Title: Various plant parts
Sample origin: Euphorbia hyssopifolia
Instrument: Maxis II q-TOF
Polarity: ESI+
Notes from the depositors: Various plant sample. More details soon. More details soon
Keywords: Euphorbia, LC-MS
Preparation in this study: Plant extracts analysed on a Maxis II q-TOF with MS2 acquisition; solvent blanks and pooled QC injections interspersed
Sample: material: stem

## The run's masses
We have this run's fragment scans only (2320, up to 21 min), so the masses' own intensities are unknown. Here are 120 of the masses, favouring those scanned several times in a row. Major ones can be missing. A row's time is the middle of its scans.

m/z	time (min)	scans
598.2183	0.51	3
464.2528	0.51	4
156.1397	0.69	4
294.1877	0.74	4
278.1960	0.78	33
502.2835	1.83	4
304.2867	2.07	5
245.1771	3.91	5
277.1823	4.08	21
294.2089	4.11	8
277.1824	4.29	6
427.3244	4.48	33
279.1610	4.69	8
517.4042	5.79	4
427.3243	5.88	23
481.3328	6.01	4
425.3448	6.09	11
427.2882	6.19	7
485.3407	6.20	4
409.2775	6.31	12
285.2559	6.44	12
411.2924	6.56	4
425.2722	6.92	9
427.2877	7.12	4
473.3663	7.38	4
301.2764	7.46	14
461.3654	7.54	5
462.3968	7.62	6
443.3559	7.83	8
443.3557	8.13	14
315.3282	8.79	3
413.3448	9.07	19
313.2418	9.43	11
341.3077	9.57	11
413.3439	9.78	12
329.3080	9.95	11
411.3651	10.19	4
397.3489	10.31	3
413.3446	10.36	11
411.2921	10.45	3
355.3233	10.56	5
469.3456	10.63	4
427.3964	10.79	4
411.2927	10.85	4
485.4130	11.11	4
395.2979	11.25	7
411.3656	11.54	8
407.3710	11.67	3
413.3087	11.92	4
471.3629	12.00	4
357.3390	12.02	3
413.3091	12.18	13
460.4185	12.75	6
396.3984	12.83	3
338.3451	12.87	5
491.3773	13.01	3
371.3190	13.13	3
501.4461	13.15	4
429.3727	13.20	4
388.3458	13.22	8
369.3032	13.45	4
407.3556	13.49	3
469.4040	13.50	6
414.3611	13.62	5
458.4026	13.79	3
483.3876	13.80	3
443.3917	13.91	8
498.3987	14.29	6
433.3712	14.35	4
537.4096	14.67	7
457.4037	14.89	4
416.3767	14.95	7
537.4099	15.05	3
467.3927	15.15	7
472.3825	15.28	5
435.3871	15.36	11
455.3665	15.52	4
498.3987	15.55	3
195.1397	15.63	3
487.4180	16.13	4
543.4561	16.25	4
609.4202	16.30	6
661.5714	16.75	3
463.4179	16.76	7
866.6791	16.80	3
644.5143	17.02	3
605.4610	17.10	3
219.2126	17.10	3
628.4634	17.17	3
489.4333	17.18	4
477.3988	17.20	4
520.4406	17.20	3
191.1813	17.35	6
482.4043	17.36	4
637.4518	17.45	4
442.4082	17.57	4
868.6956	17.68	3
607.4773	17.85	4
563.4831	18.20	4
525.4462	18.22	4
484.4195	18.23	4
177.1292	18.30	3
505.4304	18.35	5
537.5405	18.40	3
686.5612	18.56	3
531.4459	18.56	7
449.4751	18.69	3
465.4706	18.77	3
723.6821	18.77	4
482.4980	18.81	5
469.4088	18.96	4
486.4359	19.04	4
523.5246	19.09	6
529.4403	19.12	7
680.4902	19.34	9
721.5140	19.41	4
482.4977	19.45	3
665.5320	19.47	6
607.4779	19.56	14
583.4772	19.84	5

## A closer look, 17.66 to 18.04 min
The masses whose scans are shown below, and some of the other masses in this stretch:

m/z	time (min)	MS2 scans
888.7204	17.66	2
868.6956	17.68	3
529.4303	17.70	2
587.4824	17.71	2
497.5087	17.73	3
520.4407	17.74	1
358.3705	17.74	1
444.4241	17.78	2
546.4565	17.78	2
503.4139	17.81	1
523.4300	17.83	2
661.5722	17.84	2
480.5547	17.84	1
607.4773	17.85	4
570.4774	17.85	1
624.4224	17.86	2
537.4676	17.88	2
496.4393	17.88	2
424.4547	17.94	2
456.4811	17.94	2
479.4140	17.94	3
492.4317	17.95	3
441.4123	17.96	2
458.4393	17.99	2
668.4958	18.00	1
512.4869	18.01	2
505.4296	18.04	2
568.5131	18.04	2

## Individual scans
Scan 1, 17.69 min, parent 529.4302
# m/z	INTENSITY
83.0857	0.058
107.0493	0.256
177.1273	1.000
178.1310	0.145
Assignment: By mass alone: 107.0493 C7H7O+, 83.0857 C6H11+. No formula scored well. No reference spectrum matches.

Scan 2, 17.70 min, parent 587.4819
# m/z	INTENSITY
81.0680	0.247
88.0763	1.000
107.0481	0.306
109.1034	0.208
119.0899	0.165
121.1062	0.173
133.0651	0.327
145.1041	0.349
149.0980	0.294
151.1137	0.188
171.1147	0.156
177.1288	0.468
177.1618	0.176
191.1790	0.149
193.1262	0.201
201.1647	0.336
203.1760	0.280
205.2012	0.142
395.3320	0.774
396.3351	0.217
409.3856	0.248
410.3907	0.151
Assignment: By mass alone: 88.0763 C4H10NO+. No formula scored well. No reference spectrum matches.

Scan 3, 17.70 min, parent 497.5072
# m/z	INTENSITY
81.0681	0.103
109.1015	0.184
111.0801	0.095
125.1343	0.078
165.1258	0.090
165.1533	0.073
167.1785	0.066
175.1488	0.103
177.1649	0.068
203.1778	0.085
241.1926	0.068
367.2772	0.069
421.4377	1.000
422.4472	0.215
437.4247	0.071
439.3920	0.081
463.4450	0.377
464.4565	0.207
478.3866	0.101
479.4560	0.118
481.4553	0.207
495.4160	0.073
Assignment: By mass alone: 109.1015 C8H13+. No formula scored well. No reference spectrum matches.

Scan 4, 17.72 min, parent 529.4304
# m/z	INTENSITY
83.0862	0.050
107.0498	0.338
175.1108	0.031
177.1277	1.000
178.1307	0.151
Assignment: By mass alone: 107.0498 C7H7O+, 83.0862 C6H11+. No formula scored well. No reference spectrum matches.

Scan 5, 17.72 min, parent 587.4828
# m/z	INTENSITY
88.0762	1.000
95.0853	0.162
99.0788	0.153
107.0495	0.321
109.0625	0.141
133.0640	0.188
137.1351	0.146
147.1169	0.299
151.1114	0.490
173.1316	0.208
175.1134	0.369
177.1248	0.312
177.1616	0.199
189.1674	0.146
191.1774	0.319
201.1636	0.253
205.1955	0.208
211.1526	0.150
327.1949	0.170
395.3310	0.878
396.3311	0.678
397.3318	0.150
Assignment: Tentative composition C36H63N2O4+.
Peak formulas, by exact mass:
395.3310 C28H43O+ (loss of C8H20N2O3)
205.1955 C15H25+
201.1636 C15H21+
173.1316 C13H17+
151.1114 C10H15O+
133.0640 C9H9O+
107.0495 C7H7O+
95.0853 C7H11+
88.0762 C4H10NO+

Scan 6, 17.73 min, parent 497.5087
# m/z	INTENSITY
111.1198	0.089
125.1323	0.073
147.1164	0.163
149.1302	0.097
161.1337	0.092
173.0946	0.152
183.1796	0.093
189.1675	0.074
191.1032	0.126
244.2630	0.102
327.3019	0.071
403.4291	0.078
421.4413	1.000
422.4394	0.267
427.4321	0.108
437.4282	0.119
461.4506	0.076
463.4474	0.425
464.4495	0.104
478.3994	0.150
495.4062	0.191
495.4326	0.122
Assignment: By mass alone: 125.1323 C9H17+. No formula scored well. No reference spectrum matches.

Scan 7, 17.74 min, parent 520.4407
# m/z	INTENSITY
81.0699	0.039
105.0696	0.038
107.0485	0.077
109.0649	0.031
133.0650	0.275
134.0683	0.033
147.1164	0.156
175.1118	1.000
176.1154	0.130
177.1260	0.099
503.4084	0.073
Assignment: Likely formula C32H54O4 ([M+NH4]+, ion C32H58NO4+).
Peak formulas, by exact mass:
503.4084 C32H55O4+ (loss of NH3)
175.1118 C12H15O+
133.0650 C9H9O+
107.0485 C7H7O+

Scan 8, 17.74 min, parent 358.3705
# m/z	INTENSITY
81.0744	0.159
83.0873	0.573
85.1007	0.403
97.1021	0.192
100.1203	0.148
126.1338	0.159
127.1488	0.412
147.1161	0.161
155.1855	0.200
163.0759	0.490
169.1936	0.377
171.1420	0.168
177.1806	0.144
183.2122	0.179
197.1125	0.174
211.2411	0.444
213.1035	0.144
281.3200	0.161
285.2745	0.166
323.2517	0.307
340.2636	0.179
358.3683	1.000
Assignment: Tentative composition C22H48NO2+.

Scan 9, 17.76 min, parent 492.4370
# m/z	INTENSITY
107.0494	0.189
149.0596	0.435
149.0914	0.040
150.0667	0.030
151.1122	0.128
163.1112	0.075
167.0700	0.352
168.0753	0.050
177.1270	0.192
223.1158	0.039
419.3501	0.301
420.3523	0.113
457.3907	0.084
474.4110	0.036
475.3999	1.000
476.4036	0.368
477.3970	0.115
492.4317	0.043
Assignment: By mass alone: 151.1122 C10H15O+, 107.0494 C7H7O+. No formula scored well. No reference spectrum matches.

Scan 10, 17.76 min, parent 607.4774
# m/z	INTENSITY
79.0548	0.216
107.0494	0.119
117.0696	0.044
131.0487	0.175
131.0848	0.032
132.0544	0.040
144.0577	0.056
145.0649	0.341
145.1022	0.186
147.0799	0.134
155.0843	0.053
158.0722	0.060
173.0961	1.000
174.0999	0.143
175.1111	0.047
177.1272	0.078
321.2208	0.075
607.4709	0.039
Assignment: The ion is C40H63O4+. This scan alone may not settle the call.
Peak formulas, by exact mass:
607.4709 C40H63O4+ (precursor)
321.2208 C23H29O+
177.1272 C12H17O+
175.1111 C12H15O+
173.0961 C12H13O+
147.0799 C10H11O+
145.0649 C10H9O+
131.0487 C9H7O+
117.0696 C9H9+
107.0494 C7H7O+
79.0548 C6H7+

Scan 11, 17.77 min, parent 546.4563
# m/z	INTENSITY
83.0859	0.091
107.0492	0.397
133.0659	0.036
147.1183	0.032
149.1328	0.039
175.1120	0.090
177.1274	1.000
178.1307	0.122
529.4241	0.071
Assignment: Ranked ion formulas (unconfirmed): C34H60NO4+, score 0.83. If C34H60NO4+: assigned product ions: 529.4241 C34H57O4+, 177.1274 C12H17O+, 175.1120 C12H15O+, 107.0492 C7H7O+, 83.0859 C6H11+. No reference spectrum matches.

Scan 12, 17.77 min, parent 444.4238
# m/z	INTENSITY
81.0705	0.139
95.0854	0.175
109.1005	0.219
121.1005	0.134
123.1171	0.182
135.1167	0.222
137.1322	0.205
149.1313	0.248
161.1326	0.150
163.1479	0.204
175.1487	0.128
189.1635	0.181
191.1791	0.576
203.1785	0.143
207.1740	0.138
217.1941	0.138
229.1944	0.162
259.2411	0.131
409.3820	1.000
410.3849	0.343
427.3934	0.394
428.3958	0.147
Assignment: Likely formula C30H50O ([M+NH4]+, ion C30H54NO+).
Peak formulas, by exact mass:
427.3934 C30H51O+ (loss of NH3)
409.3820 C30H49+ (loss of H2O + NH3)
259.2411 C19H31+ (loss of C11H23NO)
229.1944 C17H25+
217.1941 C16H25+
207.1740 C14H23O+
191.1791 C14H23+
189.1635 C14H21+
175.1487 C13H19+
161.1326 C12H17+
137.1322 C10H17+
109.1005 C8H13+
95.0854 C7H11+
81.0705 C6H9+

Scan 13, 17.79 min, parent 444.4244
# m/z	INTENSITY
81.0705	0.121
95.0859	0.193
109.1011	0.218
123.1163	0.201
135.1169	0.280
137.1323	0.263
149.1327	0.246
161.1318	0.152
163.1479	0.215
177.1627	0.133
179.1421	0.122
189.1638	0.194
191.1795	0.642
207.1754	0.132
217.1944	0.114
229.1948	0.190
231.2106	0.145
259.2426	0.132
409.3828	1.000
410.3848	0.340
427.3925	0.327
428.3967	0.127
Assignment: Likely formula C30H50O ([M+NH4]+, ion C30H54NO+).
Peak formulas, by exact mass:
427.3925 C30H51O+ (loss of NH3)
409.3828 C30H49+ (loss of H2O + NH3)
259.2426 C19H31+ (loss of C11H23NO)
231.2106 C17H27+
229.1948 C17H25+
217.1944 C16H25+
191.1795 C14H23+
189.1638 C14H21+
179.1421 C12H19O+
161.1318 C12H17+
137.1323 C10H17+
109.1011 C8H13+
95.0859 C7H11+
81.0705 C6H9+

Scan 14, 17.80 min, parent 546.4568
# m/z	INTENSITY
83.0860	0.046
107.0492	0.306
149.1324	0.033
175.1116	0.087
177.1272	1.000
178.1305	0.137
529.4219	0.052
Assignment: Ranked ion formulas (unconfirmed): C34H60NO4+, score 0.88. If C34H60NO4+: peaks explained: 177.1272 C12H17O+, 175.1116 C12H15O+, 107.0492 C7H7O+, 83.0860 C6H11+. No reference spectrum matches.

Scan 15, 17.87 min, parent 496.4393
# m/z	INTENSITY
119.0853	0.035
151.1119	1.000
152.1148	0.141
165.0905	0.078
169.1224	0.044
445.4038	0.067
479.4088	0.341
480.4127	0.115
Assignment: Tentative composition C30H58NO4+.
Peak formulas, by exact mass:
479.4088 C30H55O4+ (loss of NH3)
169.1224 C10H17O2+
165.0905 C10H13O2+
151.1119 C10H15O+

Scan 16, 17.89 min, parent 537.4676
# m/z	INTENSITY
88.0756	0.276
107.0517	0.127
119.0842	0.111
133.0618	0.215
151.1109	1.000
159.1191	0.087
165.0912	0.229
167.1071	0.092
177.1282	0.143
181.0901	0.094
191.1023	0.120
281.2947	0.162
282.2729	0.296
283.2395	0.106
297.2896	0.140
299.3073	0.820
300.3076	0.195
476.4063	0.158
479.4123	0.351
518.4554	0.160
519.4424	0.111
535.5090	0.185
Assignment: By mass alone: 167.1071 C10H15O2+, 88.0756 C4H10NO+. No formula scored well. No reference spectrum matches.

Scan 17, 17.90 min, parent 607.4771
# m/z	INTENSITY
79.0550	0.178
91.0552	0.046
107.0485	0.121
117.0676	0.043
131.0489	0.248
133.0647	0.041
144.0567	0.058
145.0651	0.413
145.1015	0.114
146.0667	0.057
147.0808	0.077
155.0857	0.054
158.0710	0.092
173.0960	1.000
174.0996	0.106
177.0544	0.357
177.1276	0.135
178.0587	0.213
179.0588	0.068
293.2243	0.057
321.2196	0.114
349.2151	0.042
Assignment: The ion is C40H63O4+. This scan alone may not settle the call.
Peak formulas, by exact mass:
349.2151 C24H29O2+
321.2196 C23H29O+
177.1276 C12H17O+
177.0544 C10H9O3+
173.0960 C12H13O+
155.0857 C12H11+
147.0808 C10H11O+
145.1015 C11H13+
145.0651 C10H9O+
133.0647 C9H9O+
131.0489 C9H7O+
107.0485 C7H7O+
91.0552 C7H7+
79.0550 C6H7+

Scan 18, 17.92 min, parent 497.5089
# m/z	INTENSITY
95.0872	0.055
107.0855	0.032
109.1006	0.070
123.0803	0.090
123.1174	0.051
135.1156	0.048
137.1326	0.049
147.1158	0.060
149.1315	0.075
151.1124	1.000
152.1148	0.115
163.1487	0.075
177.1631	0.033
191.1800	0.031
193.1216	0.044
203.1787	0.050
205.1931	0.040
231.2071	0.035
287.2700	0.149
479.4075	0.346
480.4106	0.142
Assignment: The ion is C31H65N2O2+. Another ion of the same compound would help confirm this.
Peak formulas, by exact mass:
287.2700 C16H35N2O2+
151.1124 C10H15O+
137.1326 C10H17+
123.0803 C8H11O+
109.1006 C8H13+

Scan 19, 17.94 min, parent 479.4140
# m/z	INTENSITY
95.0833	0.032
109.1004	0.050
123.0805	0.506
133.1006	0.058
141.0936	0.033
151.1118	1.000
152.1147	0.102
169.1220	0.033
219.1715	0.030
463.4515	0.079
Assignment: Tentative composition C30H55O4+. Another ion of the same compound would help confirm this.
Peak formulas, by exact mass:
151.1118 C10H15O+
133.1006 C10H13+
123.0805 C8H11O+
109.1004 C8H13+

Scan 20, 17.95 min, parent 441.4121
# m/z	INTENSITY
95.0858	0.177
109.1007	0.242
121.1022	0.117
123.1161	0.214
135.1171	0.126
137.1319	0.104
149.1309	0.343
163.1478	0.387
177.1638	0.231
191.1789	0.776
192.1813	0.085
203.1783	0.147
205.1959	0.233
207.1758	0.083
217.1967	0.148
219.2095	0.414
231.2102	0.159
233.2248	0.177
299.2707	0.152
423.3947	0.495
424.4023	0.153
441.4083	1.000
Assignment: Likely formula C31H52O ([M+H]+, ion C31H53O+). Likely class: Prenol lipids.
Peak formulas, by exact mass:
441.4083 C31H53O+ (precursor)
231.2102 C17H27+
205.1959 C15H25+
191.1789 C14H23+
177.1638 C13H21+
137.1319 C10H17+
109.1007 C8H13+
95.0858 C7H11+

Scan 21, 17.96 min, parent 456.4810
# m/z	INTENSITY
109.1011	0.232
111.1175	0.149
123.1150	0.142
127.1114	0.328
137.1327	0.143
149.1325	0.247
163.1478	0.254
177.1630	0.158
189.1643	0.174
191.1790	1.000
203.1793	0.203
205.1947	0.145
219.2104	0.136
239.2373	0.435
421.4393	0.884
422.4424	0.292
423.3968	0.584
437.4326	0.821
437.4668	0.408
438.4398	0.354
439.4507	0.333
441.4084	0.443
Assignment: Likely formula C29H58O2 ([M+NH4]+, ion C29H62NO2+). Likely class: Fatty Acyls.
Peak formulas, by exact mass:
439.4507 C29H59O2+ (loss of NH3)
421.4393 C29H57O+ (loss of H2O + NH3)
239.2373 C16H31O+
219.2104 C16H27+
205.1947 C15H25+
191.1790 C14H23+
177.1630 C13H21+
137.1327 C10H17+
127.1114 C8H15O+
111.1175 C8H15+
109.1011 C8H13+

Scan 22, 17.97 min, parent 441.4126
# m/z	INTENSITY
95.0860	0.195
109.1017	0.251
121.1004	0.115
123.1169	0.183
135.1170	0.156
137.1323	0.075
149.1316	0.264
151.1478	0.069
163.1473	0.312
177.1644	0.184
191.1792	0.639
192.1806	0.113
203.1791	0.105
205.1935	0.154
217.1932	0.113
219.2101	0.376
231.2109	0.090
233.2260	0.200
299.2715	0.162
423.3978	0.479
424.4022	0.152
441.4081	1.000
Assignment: Likely formula C31H52O ([M+H]+, ion C31H53O+). Likely class: Prenol lipids.
Peak formulas, by exact mass:
441.4081 C31H53O+ (precursor)
423.3978 C31H51+ (loss of H2O)
233.2260 C17H29+
231.2109 C17H27+
219.2101 C16H27+
191.1792 C14H23+
177.1644 C13H21+
151.1478 C11H19+
137.1323 C10H17+
109.1017 C8H13+
95.0860 C7H11+

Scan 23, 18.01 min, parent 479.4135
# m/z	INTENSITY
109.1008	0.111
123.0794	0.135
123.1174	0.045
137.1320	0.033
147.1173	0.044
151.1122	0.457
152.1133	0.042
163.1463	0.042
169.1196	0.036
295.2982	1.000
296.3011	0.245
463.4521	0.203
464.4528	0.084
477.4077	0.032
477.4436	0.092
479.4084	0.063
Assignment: Tentative composition C30H55O4+.
Peak formulas, by exact mass:
479.4084 C30H55O4+ (precursor)
295.2982 C20H39O+ (loss of C10H16O3)
151.1122 C10H15O+
109.1008 C8H13+

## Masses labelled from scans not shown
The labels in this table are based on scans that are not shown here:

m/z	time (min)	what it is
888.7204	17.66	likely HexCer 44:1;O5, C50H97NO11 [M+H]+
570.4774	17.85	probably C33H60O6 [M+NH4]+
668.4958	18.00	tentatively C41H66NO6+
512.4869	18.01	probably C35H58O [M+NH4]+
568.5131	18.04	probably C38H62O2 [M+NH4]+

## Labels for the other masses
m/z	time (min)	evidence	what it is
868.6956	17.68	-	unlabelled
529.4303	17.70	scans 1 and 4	unlabelled
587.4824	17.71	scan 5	tentatively C36H63N2O4+
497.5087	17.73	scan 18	probably C31H65N2O2+
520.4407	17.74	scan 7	probably C32H54O4 [M+NH4]+
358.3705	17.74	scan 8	tentatively C22H48NO2+
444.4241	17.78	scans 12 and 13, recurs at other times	probably C30H50O [M+NH4]+ (perhaps background, or a peak's tail)
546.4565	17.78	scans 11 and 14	unlabelled
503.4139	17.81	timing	probably [M+H]+ of the molecule that gives 520.4407 (C32H54O4)
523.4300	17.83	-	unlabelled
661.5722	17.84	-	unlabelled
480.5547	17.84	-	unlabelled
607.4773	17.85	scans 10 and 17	probably C40H63O4+
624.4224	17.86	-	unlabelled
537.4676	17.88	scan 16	unlabelled
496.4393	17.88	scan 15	tentatively C30H58NO4+
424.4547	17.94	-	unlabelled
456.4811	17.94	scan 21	probably C29H58O2 [M+NH4]+
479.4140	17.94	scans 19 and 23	tentatively C30H55O4+
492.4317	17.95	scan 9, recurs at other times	unlabelled (perhaps background, or a peak's tail)
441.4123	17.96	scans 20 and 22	probably C31H52O [M+H]+
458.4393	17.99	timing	probably [M+NH4]+ of the molecule that gives 441.4123 (C31H52O)
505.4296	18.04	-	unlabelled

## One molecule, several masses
- At 17.74 min, 2 masses probably come from one molecule, C32H54O4: 520.4407 [M+NH4]+ and 503.4139 [M+H]+.
- At 17.96 min, 2 masses probably come from one molecule, C31H52O: 441.4123 [M+H]+ and 458.4393 [M+NH4]+.